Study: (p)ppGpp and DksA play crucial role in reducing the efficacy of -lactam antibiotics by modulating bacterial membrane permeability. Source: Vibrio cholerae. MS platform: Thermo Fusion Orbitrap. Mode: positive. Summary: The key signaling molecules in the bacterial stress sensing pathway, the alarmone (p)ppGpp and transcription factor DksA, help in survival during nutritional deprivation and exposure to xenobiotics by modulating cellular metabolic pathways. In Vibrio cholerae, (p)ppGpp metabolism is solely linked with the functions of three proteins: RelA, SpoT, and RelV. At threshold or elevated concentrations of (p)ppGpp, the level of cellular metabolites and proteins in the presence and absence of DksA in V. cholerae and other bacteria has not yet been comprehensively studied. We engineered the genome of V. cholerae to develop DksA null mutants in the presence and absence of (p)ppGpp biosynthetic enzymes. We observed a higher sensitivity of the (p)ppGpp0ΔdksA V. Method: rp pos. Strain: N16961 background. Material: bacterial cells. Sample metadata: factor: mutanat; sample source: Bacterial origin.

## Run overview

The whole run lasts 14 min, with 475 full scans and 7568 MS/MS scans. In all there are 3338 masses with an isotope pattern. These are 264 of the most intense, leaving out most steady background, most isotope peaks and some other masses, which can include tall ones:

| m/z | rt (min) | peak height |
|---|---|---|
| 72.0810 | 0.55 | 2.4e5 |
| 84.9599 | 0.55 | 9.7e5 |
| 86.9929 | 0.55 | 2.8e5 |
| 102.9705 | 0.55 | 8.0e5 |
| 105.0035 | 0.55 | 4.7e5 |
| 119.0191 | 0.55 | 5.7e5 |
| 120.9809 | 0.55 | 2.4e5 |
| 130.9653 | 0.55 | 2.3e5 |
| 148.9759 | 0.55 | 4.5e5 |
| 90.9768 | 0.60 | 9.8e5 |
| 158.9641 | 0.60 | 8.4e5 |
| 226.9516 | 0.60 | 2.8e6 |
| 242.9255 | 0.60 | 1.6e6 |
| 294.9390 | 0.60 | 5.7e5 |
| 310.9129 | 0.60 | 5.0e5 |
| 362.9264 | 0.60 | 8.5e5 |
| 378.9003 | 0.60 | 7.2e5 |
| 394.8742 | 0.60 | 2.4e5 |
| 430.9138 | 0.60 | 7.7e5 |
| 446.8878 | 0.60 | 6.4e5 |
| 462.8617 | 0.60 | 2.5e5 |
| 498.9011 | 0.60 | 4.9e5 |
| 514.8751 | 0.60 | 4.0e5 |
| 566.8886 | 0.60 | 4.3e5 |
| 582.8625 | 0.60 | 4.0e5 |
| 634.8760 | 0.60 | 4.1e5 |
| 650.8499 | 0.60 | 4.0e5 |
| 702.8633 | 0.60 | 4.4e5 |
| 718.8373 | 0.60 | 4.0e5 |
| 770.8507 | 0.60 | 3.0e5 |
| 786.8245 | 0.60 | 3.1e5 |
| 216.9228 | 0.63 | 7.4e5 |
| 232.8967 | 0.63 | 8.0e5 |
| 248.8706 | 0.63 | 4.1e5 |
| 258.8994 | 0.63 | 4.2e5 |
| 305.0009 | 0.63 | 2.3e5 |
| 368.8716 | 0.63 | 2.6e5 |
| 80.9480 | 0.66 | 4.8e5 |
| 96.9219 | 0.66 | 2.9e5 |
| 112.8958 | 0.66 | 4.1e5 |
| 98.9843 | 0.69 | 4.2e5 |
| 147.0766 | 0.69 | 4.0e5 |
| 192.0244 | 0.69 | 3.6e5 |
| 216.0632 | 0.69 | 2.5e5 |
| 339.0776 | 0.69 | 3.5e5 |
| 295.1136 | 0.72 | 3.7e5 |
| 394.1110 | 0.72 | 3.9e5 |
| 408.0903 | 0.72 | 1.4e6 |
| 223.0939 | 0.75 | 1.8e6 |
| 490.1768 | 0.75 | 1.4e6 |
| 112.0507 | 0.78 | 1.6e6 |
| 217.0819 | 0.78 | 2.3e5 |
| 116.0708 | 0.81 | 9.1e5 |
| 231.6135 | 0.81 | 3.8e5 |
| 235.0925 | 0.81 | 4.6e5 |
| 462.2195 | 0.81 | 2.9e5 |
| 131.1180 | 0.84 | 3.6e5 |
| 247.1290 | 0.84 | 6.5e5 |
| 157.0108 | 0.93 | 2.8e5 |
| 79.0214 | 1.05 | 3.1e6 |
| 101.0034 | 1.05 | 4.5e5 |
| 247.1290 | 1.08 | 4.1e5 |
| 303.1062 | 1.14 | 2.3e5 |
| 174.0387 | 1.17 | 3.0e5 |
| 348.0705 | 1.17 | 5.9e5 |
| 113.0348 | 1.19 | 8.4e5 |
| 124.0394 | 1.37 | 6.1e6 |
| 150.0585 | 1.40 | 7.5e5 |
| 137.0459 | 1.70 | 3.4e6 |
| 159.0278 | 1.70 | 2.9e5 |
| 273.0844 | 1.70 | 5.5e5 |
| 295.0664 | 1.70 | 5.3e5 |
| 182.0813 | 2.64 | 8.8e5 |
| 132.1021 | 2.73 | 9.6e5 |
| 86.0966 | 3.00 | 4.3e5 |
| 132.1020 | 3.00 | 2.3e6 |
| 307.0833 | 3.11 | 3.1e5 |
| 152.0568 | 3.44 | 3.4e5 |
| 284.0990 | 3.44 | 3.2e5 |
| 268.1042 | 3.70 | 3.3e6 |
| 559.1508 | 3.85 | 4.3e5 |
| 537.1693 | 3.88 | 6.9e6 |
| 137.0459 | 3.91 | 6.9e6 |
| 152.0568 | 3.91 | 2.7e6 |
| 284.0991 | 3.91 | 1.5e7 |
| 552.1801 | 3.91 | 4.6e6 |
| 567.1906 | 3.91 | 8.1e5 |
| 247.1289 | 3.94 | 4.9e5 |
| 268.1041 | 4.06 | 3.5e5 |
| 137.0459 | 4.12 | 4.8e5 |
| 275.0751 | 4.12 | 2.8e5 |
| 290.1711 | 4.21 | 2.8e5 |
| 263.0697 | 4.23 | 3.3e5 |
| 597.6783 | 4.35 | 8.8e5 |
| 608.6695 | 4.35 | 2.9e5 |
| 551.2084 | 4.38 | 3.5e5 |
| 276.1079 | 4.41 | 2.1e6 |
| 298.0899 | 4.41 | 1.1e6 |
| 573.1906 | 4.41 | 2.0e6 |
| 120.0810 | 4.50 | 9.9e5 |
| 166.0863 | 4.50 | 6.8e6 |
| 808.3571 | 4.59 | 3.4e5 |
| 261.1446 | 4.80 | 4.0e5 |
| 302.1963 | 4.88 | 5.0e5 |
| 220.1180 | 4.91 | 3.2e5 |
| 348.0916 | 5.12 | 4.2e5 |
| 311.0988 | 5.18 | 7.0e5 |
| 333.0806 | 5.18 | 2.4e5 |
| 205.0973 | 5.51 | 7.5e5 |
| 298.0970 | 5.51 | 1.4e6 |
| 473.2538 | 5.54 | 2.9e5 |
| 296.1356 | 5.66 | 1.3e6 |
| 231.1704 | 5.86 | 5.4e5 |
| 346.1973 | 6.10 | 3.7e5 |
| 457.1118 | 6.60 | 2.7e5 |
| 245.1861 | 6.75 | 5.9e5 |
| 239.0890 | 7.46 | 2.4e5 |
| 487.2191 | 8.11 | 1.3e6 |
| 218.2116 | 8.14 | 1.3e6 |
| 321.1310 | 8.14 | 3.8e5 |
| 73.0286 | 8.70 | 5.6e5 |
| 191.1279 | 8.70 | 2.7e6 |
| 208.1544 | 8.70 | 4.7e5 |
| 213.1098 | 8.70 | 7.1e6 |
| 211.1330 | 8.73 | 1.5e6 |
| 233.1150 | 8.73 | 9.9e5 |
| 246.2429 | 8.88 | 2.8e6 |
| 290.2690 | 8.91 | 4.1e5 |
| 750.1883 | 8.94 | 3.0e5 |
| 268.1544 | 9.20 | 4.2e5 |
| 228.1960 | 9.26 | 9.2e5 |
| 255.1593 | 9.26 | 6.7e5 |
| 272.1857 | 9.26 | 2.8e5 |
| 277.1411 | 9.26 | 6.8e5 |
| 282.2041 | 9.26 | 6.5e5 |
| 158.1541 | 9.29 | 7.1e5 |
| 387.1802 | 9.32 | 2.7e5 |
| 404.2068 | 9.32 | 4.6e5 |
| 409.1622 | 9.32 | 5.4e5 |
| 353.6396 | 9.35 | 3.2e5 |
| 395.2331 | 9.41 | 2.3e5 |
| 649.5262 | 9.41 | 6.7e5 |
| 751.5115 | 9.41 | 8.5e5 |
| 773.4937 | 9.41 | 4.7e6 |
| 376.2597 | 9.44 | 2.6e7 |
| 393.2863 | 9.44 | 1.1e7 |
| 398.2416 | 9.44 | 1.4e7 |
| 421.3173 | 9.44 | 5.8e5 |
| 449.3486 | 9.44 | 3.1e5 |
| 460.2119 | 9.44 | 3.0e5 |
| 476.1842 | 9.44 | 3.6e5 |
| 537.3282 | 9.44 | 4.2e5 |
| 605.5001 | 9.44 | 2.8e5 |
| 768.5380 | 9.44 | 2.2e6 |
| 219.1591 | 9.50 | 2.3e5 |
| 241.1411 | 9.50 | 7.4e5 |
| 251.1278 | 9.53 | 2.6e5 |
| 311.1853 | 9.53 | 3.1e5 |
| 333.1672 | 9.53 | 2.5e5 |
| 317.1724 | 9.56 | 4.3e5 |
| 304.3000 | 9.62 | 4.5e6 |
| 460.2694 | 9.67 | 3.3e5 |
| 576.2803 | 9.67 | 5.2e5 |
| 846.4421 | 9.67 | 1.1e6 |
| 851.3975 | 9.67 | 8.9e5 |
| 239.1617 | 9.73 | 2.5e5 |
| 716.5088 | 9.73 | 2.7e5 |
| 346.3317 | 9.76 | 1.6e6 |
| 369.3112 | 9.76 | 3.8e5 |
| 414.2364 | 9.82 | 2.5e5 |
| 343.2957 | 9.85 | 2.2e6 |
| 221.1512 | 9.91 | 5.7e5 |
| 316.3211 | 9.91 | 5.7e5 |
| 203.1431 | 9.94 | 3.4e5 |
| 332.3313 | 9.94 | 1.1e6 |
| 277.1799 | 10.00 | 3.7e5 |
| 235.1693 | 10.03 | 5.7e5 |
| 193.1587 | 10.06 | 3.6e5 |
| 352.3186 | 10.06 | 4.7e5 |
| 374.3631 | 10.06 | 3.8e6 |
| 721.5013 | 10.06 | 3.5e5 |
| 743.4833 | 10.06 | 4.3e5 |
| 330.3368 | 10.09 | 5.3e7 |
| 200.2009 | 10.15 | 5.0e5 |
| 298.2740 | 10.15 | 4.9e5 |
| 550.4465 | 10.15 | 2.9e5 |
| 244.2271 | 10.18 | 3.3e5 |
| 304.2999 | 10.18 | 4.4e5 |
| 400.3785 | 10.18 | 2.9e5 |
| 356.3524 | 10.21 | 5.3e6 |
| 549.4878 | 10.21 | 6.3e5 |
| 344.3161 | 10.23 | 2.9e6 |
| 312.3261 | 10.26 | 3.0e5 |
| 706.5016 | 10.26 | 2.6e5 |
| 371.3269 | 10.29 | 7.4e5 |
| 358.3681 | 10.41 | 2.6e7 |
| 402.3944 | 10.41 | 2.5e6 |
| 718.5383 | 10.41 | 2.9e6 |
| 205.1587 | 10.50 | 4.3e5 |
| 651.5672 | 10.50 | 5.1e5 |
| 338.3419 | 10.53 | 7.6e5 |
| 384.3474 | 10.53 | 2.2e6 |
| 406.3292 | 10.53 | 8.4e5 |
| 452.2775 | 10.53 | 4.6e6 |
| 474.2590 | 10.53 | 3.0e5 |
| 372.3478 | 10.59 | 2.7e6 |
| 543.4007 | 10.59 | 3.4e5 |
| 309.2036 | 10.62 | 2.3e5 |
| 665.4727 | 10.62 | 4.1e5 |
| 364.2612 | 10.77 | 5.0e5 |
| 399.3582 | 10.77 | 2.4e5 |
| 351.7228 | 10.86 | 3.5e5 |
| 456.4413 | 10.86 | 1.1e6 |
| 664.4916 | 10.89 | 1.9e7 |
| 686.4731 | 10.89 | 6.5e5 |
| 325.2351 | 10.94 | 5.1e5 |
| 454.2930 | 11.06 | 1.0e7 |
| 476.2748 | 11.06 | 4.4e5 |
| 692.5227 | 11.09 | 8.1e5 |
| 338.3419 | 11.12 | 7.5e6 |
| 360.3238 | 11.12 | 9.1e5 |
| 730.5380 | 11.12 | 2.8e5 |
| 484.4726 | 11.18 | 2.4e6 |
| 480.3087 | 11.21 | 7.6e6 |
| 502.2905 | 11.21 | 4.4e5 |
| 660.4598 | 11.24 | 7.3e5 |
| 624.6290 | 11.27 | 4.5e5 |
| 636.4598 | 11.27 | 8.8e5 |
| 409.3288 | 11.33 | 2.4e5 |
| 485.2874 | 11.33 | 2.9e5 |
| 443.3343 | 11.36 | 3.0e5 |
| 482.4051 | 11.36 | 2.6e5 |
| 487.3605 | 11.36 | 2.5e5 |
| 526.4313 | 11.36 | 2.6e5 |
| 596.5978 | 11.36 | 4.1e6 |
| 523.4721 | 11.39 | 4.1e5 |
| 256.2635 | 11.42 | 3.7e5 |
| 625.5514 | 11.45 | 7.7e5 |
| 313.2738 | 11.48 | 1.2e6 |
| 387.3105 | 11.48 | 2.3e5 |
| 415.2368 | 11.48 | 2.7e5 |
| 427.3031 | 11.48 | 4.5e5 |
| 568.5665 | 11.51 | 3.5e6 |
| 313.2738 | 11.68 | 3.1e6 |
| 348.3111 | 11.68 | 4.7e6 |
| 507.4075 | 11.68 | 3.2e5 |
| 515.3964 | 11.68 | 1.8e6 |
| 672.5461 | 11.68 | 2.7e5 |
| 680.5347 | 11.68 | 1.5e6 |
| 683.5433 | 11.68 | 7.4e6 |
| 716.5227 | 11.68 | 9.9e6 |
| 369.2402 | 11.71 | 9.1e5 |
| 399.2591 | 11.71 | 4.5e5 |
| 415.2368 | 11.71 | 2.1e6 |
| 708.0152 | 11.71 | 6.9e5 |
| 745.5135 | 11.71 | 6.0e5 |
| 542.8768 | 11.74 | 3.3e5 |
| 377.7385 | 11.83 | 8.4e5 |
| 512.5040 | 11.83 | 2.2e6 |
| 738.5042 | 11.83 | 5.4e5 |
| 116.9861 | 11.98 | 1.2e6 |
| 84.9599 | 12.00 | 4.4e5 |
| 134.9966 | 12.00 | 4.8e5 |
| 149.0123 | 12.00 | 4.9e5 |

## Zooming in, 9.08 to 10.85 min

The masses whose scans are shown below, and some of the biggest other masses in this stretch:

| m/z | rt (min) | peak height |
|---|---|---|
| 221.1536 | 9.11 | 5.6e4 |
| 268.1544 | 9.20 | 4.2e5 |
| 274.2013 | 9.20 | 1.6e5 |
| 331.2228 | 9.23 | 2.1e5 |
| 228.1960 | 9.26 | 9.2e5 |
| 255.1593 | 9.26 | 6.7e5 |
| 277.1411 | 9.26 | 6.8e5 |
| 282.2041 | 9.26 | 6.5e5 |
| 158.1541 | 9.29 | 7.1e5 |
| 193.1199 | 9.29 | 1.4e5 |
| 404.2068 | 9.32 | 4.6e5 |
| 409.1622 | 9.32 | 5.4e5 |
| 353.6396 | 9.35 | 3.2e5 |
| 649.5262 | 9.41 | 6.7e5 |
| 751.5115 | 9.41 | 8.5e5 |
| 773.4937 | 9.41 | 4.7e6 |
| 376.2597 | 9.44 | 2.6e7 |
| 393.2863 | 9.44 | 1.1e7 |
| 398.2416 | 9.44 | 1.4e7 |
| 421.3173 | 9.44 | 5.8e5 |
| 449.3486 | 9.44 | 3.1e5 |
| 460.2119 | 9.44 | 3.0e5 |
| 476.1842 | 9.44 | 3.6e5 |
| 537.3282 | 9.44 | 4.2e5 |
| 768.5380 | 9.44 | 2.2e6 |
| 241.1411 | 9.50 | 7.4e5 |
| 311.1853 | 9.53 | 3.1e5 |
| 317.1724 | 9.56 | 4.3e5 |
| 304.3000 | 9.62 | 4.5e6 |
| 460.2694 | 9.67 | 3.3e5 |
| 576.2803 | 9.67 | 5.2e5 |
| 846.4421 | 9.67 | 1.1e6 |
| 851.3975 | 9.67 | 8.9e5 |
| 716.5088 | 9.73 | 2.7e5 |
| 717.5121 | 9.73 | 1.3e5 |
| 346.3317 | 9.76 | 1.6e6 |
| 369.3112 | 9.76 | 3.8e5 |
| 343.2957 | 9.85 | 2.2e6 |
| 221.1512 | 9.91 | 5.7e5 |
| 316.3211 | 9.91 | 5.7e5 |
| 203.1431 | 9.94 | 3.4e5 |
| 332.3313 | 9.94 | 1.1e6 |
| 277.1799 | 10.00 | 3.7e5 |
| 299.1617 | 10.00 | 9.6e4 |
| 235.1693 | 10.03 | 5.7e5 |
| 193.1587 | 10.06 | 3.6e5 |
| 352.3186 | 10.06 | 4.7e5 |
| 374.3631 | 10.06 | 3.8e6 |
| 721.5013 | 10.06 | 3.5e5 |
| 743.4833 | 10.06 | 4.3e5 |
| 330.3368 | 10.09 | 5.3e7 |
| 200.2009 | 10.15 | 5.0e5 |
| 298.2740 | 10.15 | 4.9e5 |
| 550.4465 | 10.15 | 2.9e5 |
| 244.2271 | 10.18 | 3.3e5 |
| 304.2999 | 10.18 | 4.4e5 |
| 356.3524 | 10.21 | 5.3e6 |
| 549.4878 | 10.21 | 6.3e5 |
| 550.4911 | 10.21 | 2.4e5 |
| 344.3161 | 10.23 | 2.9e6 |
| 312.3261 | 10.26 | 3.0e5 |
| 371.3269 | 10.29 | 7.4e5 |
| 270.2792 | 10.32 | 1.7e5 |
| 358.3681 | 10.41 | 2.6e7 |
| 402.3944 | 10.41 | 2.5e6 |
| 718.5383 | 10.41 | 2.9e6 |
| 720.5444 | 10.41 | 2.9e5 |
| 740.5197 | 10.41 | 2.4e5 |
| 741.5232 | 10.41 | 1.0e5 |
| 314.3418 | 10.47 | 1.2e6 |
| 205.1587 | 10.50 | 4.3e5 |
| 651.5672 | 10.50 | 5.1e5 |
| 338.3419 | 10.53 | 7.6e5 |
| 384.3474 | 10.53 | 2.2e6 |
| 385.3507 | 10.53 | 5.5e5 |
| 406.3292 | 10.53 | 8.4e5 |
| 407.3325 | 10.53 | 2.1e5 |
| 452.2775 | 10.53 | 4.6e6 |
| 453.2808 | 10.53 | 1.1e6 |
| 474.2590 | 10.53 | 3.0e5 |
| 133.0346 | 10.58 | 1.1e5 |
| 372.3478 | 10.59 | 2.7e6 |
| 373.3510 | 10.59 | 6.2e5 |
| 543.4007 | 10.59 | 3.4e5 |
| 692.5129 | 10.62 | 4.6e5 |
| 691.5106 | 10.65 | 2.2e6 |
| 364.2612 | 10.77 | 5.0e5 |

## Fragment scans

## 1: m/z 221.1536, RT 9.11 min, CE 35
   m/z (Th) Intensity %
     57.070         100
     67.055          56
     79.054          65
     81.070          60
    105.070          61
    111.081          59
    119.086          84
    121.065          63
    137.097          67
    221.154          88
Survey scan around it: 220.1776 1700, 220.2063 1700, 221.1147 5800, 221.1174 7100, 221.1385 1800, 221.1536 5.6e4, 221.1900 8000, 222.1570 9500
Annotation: The ion is C14H21O2+.
Peaks: m/z 221.154 C14H21O2+ precursor | m/z 137.097 C9H13O+ loss of C5H8O | m/z 121.065 C8H9O+ loss of C6H12O | m/z 119.086 C9H11+ loss of C5H10O2 | m/z 111.081 C7H11O+ loss of C7H10O | m/z 105.070 C8H9+ loss of C6H12O2 | m/z 81.070 C6H9+ loss of C8H12O2 | m/z 79.054 C6H7+ loss of C8H14O2 | m/z 67.055 C5H7+ loss of C9H14O2 | m/z 57.070 C4H9+ loss of C10H12O2

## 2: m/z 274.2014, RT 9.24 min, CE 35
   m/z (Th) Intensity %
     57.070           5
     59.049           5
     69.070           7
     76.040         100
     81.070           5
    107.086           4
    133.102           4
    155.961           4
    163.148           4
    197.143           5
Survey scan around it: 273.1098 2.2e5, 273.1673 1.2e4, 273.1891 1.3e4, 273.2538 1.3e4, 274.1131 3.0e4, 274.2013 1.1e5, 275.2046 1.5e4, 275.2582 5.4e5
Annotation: C14H28NO4+; most likely C14H27NO4 as [M+H]+. No structure assigned. Class: Carboxylic acids and derivatives.
Peaks: m/z 133.102 C10H13+ | m/z 81.070 C6H9+ loss of C8H19NO4 | m/z 76.040 C2H6NO2+ loss of C12H22O2 | m/z 69.070 C5H9+ | m/z 59.049 C3H7O+ | m/z 57.070 C4H9+

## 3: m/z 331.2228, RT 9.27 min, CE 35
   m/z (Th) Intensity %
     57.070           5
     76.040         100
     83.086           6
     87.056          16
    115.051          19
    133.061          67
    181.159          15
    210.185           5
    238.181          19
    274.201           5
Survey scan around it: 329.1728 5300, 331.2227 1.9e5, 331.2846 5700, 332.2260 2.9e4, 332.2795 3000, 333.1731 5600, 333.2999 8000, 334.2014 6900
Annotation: C16H31N2O5+; most likely C16H30N2O5 as [M+H]+. No structure assigned. Class: Carboxylic acids and derivatives.
Peaks: m/z 238.181 C14H24NO2+ loss of C2H7NO3 | m/z 210.185 C13H24NO+ loss of C3H7NO4 | m/z 181.159 C12H21O+ loss of C4H10N2O4 | m/z 133.061 C4H9N2O3+ loss of C12H22O2 | m/z 115.051 C4H7N2O2+ | m/z 87.056 C3H7N2O+ | m/z 83.086 C6H11+ | m/z 76.040 C2H6NO2+ | m/z 57.070 C4H9+
Structure candidates for C16H30N2O5 [M+H]+, most likely first: CCCCCCCCCC(O)CC(=O)NCC(=O)NCC(=O)O (in silico) (0.20) | none of these (0.80)

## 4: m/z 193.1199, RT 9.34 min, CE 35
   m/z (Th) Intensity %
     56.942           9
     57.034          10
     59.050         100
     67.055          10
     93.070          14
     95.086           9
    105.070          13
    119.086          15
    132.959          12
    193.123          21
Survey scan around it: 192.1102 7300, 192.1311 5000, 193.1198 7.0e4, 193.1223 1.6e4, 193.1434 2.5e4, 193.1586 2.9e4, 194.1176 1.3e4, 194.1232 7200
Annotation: The ion is C12H17O2+.
Peaks: m/z 193.123 C12H17O2+ precursor | m/z 119.086 C9H11+ loss of C3H6O2 | m/z 105.070 C8H9+ loss of C4H8O2 | m/z 95.086 C7H11+ loss of C5H6O2 | m/z 93.070 C7H9+ loss of C5H8O2 | m/z 67.055 C5H7+ loss of C7H10O2 | m/z 59.050 C3H7O+ loss of C9H10O | m/z 57.034 C3H5O+ loss of C9H12O
Structure candidates for C12H16O2 [M+H]+, most likely first: 4-Methyl-2-(1-phenylethyl)-1,3-dioxolane, CC1COC(C(C)c2ccccc2)O1 (0.22) | none of these (0.78)

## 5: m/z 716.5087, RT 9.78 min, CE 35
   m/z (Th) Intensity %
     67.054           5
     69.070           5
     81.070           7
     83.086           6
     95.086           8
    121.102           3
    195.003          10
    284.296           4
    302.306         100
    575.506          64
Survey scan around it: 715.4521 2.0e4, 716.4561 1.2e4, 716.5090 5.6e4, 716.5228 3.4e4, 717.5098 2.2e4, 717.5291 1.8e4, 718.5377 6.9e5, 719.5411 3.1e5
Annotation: Candidate ion formulas, none certain: C42H70NO8+ 0.54. If right, neutral C42H69NO8, [M+H]+. Under C42H70NO8+: assigned ions: 575.506 C37H67O4+, 302.306 C18H40NO2+, 95.086 C7H11+, 83.086 C6H11+, 81.070 C6H9+, 69.070 C5H9+, 67.054 C5H7+.

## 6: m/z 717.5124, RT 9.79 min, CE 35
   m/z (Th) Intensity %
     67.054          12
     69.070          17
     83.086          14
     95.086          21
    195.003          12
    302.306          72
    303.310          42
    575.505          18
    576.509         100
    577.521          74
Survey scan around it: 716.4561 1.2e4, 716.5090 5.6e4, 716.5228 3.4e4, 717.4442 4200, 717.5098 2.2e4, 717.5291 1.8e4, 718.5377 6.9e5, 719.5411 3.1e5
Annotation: Small ions: 95.086 C7H11+, 83.086 C6H11+, 69.070 C5H9+, 67.054 C5H7+. The spectrum may be mixed.

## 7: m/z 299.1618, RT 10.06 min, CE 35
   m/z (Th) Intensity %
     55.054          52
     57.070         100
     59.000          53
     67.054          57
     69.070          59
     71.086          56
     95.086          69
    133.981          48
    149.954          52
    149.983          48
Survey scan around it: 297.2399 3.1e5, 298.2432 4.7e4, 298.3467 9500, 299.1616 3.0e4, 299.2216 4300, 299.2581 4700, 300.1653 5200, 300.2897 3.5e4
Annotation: Ion formula probably C17H24NaO3+. This ion alone may not settle the call.
Peaks: m/z 95.086 C7H11+ | m/z 71.086 C5H11+ | m/z 69.070 C5H9+ | m/z 67.054 C5H7+ | m/z 57.070 C4H9+ | m/z 55.054 C4H7+

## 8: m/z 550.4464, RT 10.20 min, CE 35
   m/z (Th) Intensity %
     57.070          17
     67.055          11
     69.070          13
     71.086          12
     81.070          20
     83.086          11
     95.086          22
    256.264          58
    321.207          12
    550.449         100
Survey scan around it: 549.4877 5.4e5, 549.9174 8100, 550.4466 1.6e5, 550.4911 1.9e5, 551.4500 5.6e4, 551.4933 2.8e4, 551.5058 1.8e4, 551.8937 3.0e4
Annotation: Ion formula probably C33H60NO5+. The spectrum may be mixed.
Peaks: m/z 550.449 C33H60NO5+ precursor | m/z 321.207 C19H29O4+ | m/z 256.264 C16H34NO+ | m/z 95.086 C7H11+ | m/z 83.086 C6H11+ | m/z 81.070 C6H9+ | m/z 71.086 C5H11+ | m/z 69.070 C5H9+ | m/z 67.055 C5H7+ | m/z 57.070 C4H9+

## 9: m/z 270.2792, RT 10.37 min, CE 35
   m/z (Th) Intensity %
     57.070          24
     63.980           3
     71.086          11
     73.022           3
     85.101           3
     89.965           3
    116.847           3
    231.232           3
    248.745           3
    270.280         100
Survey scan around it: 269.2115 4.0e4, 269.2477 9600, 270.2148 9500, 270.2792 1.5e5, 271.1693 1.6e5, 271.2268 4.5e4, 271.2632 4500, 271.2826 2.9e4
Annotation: The ion is C17H36NO+. A better scan would help confirm this.
Peaks: m/z 270.280 C17H36NO+ precursor | m/z 85.101 C6H13+ loss of C11H23NO | m/z 71.086 C5H11+ loss of C12H25NO | m/z 57.070 C4H9+

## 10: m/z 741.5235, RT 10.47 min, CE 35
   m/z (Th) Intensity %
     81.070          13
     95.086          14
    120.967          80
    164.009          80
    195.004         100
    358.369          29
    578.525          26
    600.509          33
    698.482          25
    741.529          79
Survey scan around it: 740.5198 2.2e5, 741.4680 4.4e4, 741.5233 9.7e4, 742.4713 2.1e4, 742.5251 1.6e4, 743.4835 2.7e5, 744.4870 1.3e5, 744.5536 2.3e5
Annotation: Probably PE 34:1, C39H76NO8P, as [M+Na]+. The selected precursor is its M+1 isotope peak.

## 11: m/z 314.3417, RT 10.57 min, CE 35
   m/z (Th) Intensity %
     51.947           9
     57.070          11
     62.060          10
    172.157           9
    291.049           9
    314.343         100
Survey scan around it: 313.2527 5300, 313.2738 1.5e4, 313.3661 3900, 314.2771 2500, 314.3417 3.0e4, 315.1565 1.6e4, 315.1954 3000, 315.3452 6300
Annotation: Ion formula probably C20H44NO+.

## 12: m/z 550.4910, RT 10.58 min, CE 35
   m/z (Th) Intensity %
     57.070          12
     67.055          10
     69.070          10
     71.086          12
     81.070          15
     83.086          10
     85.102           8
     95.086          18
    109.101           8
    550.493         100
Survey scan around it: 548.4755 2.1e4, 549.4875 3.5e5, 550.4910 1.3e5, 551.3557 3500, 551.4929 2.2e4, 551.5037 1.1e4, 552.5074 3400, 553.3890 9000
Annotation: Ion formula probably C35H65O4+.

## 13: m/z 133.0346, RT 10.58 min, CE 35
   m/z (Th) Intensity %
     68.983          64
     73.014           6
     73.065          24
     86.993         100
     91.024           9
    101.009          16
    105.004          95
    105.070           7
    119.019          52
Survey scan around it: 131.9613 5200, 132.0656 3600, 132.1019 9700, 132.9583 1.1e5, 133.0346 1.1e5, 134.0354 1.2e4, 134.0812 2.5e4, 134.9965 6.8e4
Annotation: Probably not a sample metabolite as such: magnesium adduct ion, MgC3H9O4+. The spectrum may be mixed.

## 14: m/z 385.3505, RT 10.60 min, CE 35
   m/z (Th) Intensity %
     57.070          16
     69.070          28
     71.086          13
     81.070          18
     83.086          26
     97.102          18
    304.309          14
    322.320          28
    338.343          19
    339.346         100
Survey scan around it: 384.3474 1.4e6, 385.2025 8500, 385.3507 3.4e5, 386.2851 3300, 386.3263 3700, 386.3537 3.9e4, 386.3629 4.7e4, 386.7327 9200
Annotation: C23H46NO3+; most likely C23H45NO3 as [M+H]+. No structure assigned. The selected precursor is its M+1 isotope peak.

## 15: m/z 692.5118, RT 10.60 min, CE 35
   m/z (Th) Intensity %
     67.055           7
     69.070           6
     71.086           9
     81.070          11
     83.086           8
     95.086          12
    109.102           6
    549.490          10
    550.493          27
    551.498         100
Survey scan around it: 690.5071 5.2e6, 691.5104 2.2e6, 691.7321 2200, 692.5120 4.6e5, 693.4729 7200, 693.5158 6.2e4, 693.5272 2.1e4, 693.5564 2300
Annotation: Small ions: 109.102 C8H13+, 95.086 C7H11+, 83.086 C6H11+, 81.070 C6H9+, 71.086 C5H11+, 69.070 C5H9+, 67.055 C5H7+.

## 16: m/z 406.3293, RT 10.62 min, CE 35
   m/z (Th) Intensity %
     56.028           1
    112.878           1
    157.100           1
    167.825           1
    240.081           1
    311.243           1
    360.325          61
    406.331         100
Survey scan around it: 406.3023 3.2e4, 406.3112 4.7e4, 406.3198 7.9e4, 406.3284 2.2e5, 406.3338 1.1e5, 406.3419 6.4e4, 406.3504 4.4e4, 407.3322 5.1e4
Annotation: Ion formula probably C23H45NNaO3+. The spectrum may be mixed.
Peaks: m/z 406.331 C23H45NNaO3+ precursor | m/z 360.325 C22H43NNaO+ loss of CH2O2
Structure candidates for C23H45NO3 [M+Na]+, most likely first: Serinolamide A, CCCCCCCCCCCCCC=CCCC(=O)N(C)C(CO)COC (0.11) | 11-(dodecanoylamino)undecanoic acid, CCCCCCCCCCCC(=O)NCCCCCCCCCCC(=O)O (0.03) | none of these (0.86)

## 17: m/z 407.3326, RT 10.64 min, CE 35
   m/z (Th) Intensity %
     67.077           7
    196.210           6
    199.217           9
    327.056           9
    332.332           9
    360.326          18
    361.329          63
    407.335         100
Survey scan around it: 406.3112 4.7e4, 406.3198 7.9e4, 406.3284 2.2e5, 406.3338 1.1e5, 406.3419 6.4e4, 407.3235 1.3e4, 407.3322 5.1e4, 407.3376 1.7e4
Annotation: Ion formula probably C23H45NNaO3+. The selected precursor is its M+1 isotope peak. The spectrum may be mixed.

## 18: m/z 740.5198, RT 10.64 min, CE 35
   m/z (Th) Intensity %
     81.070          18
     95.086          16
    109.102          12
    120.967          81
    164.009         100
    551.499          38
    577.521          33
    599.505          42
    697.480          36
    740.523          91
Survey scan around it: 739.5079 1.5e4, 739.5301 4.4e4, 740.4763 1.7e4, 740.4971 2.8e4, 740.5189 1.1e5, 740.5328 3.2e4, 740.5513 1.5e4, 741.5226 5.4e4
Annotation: C39H76NNaO8P+; most likely C39H76NO8P as [M+Na]+. No structure assigned. The spectrum may be mixed.
Peaks: m/z 740.523 C39H76NNaO8P+ precursor | m/z 697.480 C37H71NaO8P+ loss of C2H5N | m/z 599.505 C37H68NaO4+ loss of C2H8NO4P | m/z 164.009 C2H8NNaO4P+ | m/z 109.102 C8H13+ | m/z 95.086 C7H11+ | m/z 81.070 C6H9+

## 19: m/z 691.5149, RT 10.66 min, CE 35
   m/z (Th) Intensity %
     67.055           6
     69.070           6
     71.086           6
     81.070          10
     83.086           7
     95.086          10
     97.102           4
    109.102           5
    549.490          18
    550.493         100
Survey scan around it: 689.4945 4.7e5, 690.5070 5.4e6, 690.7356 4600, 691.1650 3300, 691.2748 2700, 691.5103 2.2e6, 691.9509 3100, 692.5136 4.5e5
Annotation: Small ions: 95.086 C7H11+, 83.086 C6H11+, 81.070 C6H9+, 71.086 C5H11+, 69.070 C5H9+, 67.055 C5H7+.

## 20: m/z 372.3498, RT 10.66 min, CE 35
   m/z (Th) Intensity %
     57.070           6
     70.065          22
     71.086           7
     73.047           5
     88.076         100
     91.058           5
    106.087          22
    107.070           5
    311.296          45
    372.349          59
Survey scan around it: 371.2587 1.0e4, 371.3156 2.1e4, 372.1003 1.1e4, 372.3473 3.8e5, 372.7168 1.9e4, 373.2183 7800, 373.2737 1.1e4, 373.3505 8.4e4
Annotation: Small ions: 106.087 C4H12NO2+, 88.076 C4H10NO+, 71.086 C5H11+, 70.065 C4H8N+, 57.070 C4H9+.

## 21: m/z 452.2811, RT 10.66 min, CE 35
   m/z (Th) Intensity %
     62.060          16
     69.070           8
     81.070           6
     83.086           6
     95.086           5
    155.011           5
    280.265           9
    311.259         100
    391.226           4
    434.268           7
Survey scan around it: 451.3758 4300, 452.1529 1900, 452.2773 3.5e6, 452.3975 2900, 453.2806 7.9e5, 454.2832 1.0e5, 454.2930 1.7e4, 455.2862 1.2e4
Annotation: Small ions: 83.086 C6H11+, 81.070 C6H9+, 69.070 C5H9+, 62.060 C2H8NO+. Candidate ion formulas, none certain: C28H38NO4+ 0.49; C23H43NNaO4S+ 0.29.

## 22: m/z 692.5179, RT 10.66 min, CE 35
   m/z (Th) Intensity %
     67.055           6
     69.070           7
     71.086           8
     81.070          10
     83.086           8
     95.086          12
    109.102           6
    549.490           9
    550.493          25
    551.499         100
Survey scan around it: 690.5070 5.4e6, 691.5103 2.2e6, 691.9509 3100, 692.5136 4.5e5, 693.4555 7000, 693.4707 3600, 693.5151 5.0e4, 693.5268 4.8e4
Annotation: Small ions: 109.102 C8H13+, 95.086 C7H11+, 83.086 C6H11+, 81.070 C6H9+, 71.086 C5H11+, 69.070 C5H9+, 67.055 C5H7+.

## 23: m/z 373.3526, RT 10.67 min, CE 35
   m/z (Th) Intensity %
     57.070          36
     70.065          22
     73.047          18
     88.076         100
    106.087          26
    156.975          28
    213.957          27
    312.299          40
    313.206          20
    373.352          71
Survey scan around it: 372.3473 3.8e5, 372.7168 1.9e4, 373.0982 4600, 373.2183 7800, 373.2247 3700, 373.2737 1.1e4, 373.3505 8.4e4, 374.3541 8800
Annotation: Small ions: 106.087 C4H12NO2+, 88.076 C4H10NO+, 70.065 C4H8N+, 57.070 C4H9+.

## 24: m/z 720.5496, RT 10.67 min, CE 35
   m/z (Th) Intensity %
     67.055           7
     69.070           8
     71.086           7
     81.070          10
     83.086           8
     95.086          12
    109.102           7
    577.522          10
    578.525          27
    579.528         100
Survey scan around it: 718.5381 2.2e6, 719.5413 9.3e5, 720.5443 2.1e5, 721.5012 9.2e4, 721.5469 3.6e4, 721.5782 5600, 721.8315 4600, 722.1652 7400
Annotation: Small ions: 109.102 C8H13+, 95.086 C7H11+, 83.086 C6H11+, 81.070 C6H9+, 71.086 C5H11+, 69.070 C5H9+, 67.055 C5H7+.

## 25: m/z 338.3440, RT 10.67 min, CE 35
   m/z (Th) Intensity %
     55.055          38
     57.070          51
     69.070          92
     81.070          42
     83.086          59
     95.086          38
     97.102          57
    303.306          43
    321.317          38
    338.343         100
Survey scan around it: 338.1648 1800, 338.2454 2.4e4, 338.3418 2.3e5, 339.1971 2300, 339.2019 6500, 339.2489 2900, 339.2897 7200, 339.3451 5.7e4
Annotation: Small ions: 97.102 C7H13+, 95.086 C7H11+, 83.086 C6H11+, 81.070 C6H9+, 69.070 C5H9+, 57.070 C4H9+, 55.055 C4H7+.

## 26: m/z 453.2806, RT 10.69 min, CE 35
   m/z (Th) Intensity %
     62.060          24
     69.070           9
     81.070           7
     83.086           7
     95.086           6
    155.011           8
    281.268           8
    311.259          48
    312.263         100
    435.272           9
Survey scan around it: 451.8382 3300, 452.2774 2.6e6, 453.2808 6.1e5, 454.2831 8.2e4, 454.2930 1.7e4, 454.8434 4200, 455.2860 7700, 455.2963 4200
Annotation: The ion is C21H43NO7P+. The selected precursor is its M+1 isotope peak.

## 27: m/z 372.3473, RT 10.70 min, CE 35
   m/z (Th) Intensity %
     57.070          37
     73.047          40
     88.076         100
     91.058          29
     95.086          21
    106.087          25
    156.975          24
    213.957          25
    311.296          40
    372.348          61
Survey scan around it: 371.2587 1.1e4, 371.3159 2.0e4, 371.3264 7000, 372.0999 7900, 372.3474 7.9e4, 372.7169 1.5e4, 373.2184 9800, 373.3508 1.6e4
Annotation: C22H46NO3+; most likely C22H45NO3 as [M+H]+. No structure assigned. Class: Fatty Acyls.
Peaks: m/z 372.348 C22H46NO3+ precursor | m/z 311.296 C20H39O2+ loss of C2H7NO | m/z 106.087 C4H12NO2+ | m/z 95.086 C7H11+ | m/z 88.076 C4H10NO+ | m/z 57.070 C4H9+
Structure candidates for C22H45NO3 [M+H]+, most likely first: N,N-bis(2-hydroxyethyl)octadecanamide, CCCCCCCCCCCCCCCCCC(=O)N(CCO)CCO (0.24) | none of these (0.76)

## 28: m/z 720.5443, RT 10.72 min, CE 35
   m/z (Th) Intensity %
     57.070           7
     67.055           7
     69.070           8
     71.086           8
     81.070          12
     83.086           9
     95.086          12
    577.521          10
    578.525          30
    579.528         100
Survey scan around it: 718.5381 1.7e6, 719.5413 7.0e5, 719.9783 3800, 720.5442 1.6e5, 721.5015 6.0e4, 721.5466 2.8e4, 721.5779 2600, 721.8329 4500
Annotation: Neutral losses: C2H8NO4P to 579.528. Small ions: 95.086 C7H11+, 83.086 C6H11+, 81.070 C6H9+, 71.086 C5H11+, 69.070 C5H9+, 67.055 C5H7+, 57.070 C4H9+.

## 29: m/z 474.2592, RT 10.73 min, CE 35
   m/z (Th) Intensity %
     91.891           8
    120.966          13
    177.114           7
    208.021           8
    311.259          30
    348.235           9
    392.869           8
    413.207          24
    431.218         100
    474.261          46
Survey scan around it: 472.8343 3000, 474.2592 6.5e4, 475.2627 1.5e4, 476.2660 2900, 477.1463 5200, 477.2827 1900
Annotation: A weak lead: LPE 16:1, C21H42NO7P, [M+Na]+.
Peaks: m/z 474.261 C21H42NNaO7P+ precursor | m/z 431.218 C19H37NaO7P+ loss of C2H5N | m/z 413.207 C19H35NaO6P+ loss of C2H7NO | m/z 311.259 C19H35O3+ loss of C2H7NNaO4P | m/z 177.114 C8H17O4+

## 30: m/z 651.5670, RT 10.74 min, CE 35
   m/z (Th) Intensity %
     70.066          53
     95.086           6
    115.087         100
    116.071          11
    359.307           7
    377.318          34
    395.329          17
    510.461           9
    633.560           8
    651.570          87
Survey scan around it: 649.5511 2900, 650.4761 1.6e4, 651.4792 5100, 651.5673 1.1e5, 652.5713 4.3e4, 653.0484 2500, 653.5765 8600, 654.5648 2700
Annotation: Tentatively CCCCCCCCC=CCCCCCCCCCCCC(=O)OC(CCCCC)CCCCCC(=O)NC(CCCN)C(=O)O or a related isomer (C39H74N2O5, [M+H]+). Class: Carboxylic acids and derivatives.
Peaks: m/z 651.570 C39H75N2O5+ precursor | m/z 633.560 C39H73N2O4+ loss of H2O | m/z 395.329 C23H43N2O3+ | m/z 377.318 C23H41N2O2+ | m/z 116.071 C5H10NO2+ | m/z 115.087 C5H11N2O+ | m/z 95.086 C7H11+ | m/z 70.066 C4H8N+

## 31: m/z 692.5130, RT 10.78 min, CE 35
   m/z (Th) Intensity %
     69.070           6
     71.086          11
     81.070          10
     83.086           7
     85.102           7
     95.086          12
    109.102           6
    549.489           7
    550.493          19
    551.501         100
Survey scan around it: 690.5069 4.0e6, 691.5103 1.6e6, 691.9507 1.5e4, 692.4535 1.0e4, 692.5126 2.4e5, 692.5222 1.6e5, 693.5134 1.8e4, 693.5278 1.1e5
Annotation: Small ions: 109.102 C8H13+, 95.086 C7H11+, 85.102 C6H13+, 83.086 C6H11+, 81.070 C6H9+, 71.086 C5H11+, 69.070 C5H9+.

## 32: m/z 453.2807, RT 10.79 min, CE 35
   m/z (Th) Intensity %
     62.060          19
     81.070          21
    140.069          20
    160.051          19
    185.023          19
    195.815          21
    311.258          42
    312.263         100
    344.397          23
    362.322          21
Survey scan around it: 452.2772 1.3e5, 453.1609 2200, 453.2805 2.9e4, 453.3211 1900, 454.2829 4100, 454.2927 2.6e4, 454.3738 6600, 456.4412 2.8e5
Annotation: The ion is C21H43NO7P+. The selected precursor is its M+1 isotope peak.

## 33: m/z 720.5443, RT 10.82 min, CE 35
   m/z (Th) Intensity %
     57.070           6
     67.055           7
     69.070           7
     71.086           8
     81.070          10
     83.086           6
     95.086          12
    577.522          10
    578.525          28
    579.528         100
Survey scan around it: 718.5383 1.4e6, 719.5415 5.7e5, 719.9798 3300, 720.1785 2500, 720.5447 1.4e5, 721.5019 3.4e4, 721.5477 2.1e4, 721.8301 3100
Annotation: Ion formula probably C39H77NO8P+. The selected precursor is its M+2 isotope peak.

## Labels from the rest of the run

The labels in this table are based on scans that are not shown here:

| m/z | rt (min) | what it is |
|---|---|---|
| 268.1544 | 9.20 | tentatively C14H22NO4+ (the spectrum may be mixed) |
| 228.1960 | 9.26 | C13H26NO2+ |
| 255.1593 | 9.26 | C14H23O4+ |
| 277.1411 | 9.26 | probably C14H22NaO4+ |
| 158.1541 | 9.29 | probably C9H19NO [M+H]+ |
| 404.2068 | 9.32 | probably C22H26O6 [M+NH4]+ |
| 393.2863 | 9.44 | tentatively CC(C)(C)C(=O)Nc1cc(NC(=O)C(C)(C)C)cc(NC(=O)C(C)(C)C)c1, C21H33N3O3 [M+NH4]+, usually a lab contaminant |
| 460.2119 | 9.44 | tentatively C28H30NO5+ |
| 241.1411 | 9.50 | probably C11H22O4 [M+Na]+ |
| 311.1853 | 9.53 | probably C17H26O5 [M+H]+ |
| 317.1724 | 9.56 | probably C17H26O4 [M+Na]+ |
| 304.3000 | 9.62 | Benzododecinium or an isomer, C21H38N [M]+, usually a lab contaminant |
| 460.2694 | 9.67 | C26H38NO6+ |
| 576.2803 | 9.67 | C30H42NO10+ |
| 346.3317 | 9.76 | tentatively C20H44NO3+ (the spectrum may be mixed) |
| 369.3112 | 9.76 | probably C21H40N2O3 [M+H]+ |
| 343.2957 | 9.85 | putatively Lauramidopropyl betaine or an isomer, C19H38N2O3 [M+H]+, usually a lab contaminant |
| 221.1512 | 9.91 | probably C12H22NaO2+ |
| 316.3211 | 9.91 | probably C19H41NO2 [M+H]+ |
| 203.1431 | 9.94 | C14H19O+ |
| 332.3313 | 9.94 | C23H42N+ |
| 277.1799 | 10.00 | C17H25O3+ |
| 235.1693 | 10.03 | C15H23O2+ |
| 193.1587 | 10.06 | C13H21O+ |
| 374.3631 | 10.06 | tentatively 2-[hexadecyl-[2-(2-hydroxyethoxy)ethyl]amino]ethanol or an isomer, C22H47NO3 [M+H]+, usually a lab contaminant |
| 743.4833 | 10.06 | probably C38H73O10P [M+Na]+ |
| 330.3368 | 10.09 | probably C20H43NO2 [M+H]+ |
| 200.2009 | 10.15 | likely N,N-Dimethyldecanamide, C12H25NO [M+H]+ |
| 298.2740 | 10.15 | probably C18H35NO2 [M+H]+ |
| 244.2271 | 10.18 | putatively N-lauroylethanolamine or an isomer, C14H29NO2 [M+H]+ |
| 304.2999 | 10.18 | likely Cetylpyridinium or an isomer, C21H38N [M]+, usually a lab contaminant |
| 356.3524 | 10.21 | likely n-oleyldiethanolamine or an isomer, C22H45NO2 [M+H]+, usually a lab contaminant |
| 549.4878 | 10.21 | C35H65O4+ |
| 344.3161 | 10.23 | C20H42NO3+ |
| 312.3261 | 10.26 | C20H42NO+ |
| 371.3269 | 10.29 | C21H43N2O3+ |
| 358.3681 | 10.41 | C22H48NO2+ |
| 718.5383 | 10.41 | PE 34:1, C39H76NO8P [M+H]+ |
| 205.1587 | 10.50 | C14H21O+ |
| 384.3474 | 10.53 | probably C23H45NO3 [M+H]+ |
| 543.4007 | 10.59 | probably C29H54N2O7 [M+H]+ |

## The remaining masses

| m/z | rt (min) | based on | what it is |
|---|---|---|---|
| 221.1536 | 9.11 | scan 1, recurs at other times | C14H21O2+ (perhaps background, or a peak's tail) |
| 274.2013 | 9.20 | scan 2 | probably C14H27NO4 [M+H]+ |
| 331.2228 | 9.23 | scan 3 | probably C16H30N2O5 [M+H]+ |
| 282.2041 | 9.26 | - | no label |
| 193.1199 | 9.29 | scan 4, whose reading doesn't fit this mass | no label |
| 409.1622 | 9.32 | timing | probably [M+Na]+ of the molecule that gives 404.2068 (C22H26O6) |
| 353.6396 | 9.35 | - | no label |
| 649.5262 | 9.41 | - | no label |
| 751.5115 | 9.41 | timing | probably [2M+H]+ of the molecule that gives 393.2863 (C21H33N3O3), usually a lab contaminant |
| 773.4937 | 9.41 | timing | probably [2M+Na]+ of the molecule that gives 393.2863 (C21H33N3O3), usually a lab contaminant |
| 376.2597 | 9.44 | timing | probably [M+H]+ of the molecule that gives 393.2863 (C21H33N3O3), usually a lab contaminant |
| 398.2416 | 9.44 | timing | probably [M+Na]+ of the molecule that gives 393.2863 (C21H33N3O3), usually a lab contaminant |
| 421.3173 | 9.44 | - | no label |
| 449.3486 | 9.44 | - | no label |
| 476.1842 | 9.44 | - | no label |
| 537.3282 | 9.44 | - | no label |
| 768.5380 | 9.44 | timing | probably [2M+NH4]+ of the molecule that gives 393.2863 (C21H33N3O3), usually a lab contaminant |
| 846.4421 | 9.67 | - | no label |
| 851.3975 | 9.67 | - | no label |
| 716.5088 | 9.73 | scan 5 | no label |
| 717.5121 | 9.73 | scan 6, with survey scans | probably an isotope peak of 716.5088 |
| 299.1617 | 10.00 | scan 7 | tentatively C17H24NaO3+ |
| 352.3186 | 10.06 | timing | probably [M+Na]+ of the molecule that gives 330.3368 (C20H43NO2) |
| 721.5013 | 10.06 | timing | probably [M+H]+ of the molecule that gives 743.4833 (C38H73O10P) |
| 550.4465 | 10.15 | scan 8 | tentatively C33H60NO5+ (the spectrum may be mixed) |
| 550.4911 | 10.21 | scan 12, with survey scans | probably an isotope peak of 549.4878 |
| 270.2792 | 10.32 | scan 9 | probably C17H36NO+ |
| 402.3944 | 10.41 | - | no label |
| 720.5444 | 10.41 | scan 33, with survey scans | probably an isotope peak of 718.5383 |
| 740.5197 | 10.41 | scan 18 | probably C39H76NO8P [M+Na]+ (the spectrum may be mixed) |
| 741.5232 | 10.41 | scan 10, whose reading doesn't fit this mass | no label |
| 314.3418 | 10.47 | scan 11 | tentatively C20H44NO+ |
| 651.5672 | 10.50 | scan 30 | tentatively CCCCCCCCC=CCCCCCCCCCCCC(=O)OC(CCCCC)CCCCCC(=O)NC(CCCN)C(=O)O or an isomer, C39H74N2O5 [M+H]+ |
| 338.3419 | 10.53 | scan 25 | no label |
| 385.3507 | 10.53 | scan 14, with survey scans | probably an isotope peak of 384.3474 |
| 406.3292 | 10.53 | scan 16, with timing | probably [M+Na]+ of the molecule that gives 384.3474 (C23H45NO3) |
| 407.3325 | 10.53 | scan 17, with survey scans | probably an isotope peak of 406.3292 |
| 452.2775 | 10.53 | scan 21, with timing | probably [M+H]+ of the molecule that gives 474.2590 (tentatively LPE 16:1) |
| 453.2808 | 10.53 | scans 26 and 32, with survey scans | probably an isotope peak of 452.2775 |
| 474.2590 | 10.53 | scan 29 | tentatively LPE 16:1, C21H42NO7P [M+Na]+ |
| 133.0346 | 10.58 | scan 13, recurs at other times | probably a magnesium adduct ion (perhaps background, or a peak's tail) |
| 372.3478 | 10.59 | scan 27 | probably C22H45NO3 [M+H]+ |
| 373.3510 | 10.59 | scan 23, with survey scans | probably an isotope peak of 372.3478 |
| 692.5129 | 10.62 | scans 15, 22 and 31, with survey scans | probably an isotope peak of 690.5073 |
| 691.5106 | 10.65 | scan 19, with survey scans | probably an isotope peak of 690.5073 |
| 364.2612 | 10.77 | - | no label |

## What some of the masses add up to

- At 9.32 min, 2 masses probably come from one molecule, C22H26O6: 404.2068 [M+NH4]+ and 409.1622 [M+Na]+.
- At 9.44 min, 6 masses probably come from one molecule, tentatively CC(C)(C)C(=O)Nc1cc(NC(=O)C(C)(C)C)cc(NC(=O)C(C)(C)C)c1 (C21H33N3O3), usually a lab contaminant: 393.2863 [M+NH4]+, 376.2597 [M+H]+, 398.2416 [M+Na]+, 751.5115 [2M+H]+, 773.4937 [2M+Na]+ and 768.5380 [2M+NH4]+.
- At 10.06 min, 2 masses probably come from one molecule, C38H73O10P: 743.4833 [M+Na]+ and 721.5013 [M+H]+.
- At 10.09 min, 2 masses probably come from one molecule, C20H43NO2: 330.3368 [M+H]+ and 352.3186 [M+Na]+.
- At 10.53 min, 2 masses probably come from one molecule, tentatively LPE 16:1 (C21H42NO7P): 474.2590 [M+Na]+ and 452.2775 [M+H]+.
- At 10.53 min, 2 masses probably come from one molecule, C23H45NO3: 384.3474 [M+H]+ and 406.3292 [M+Na]+.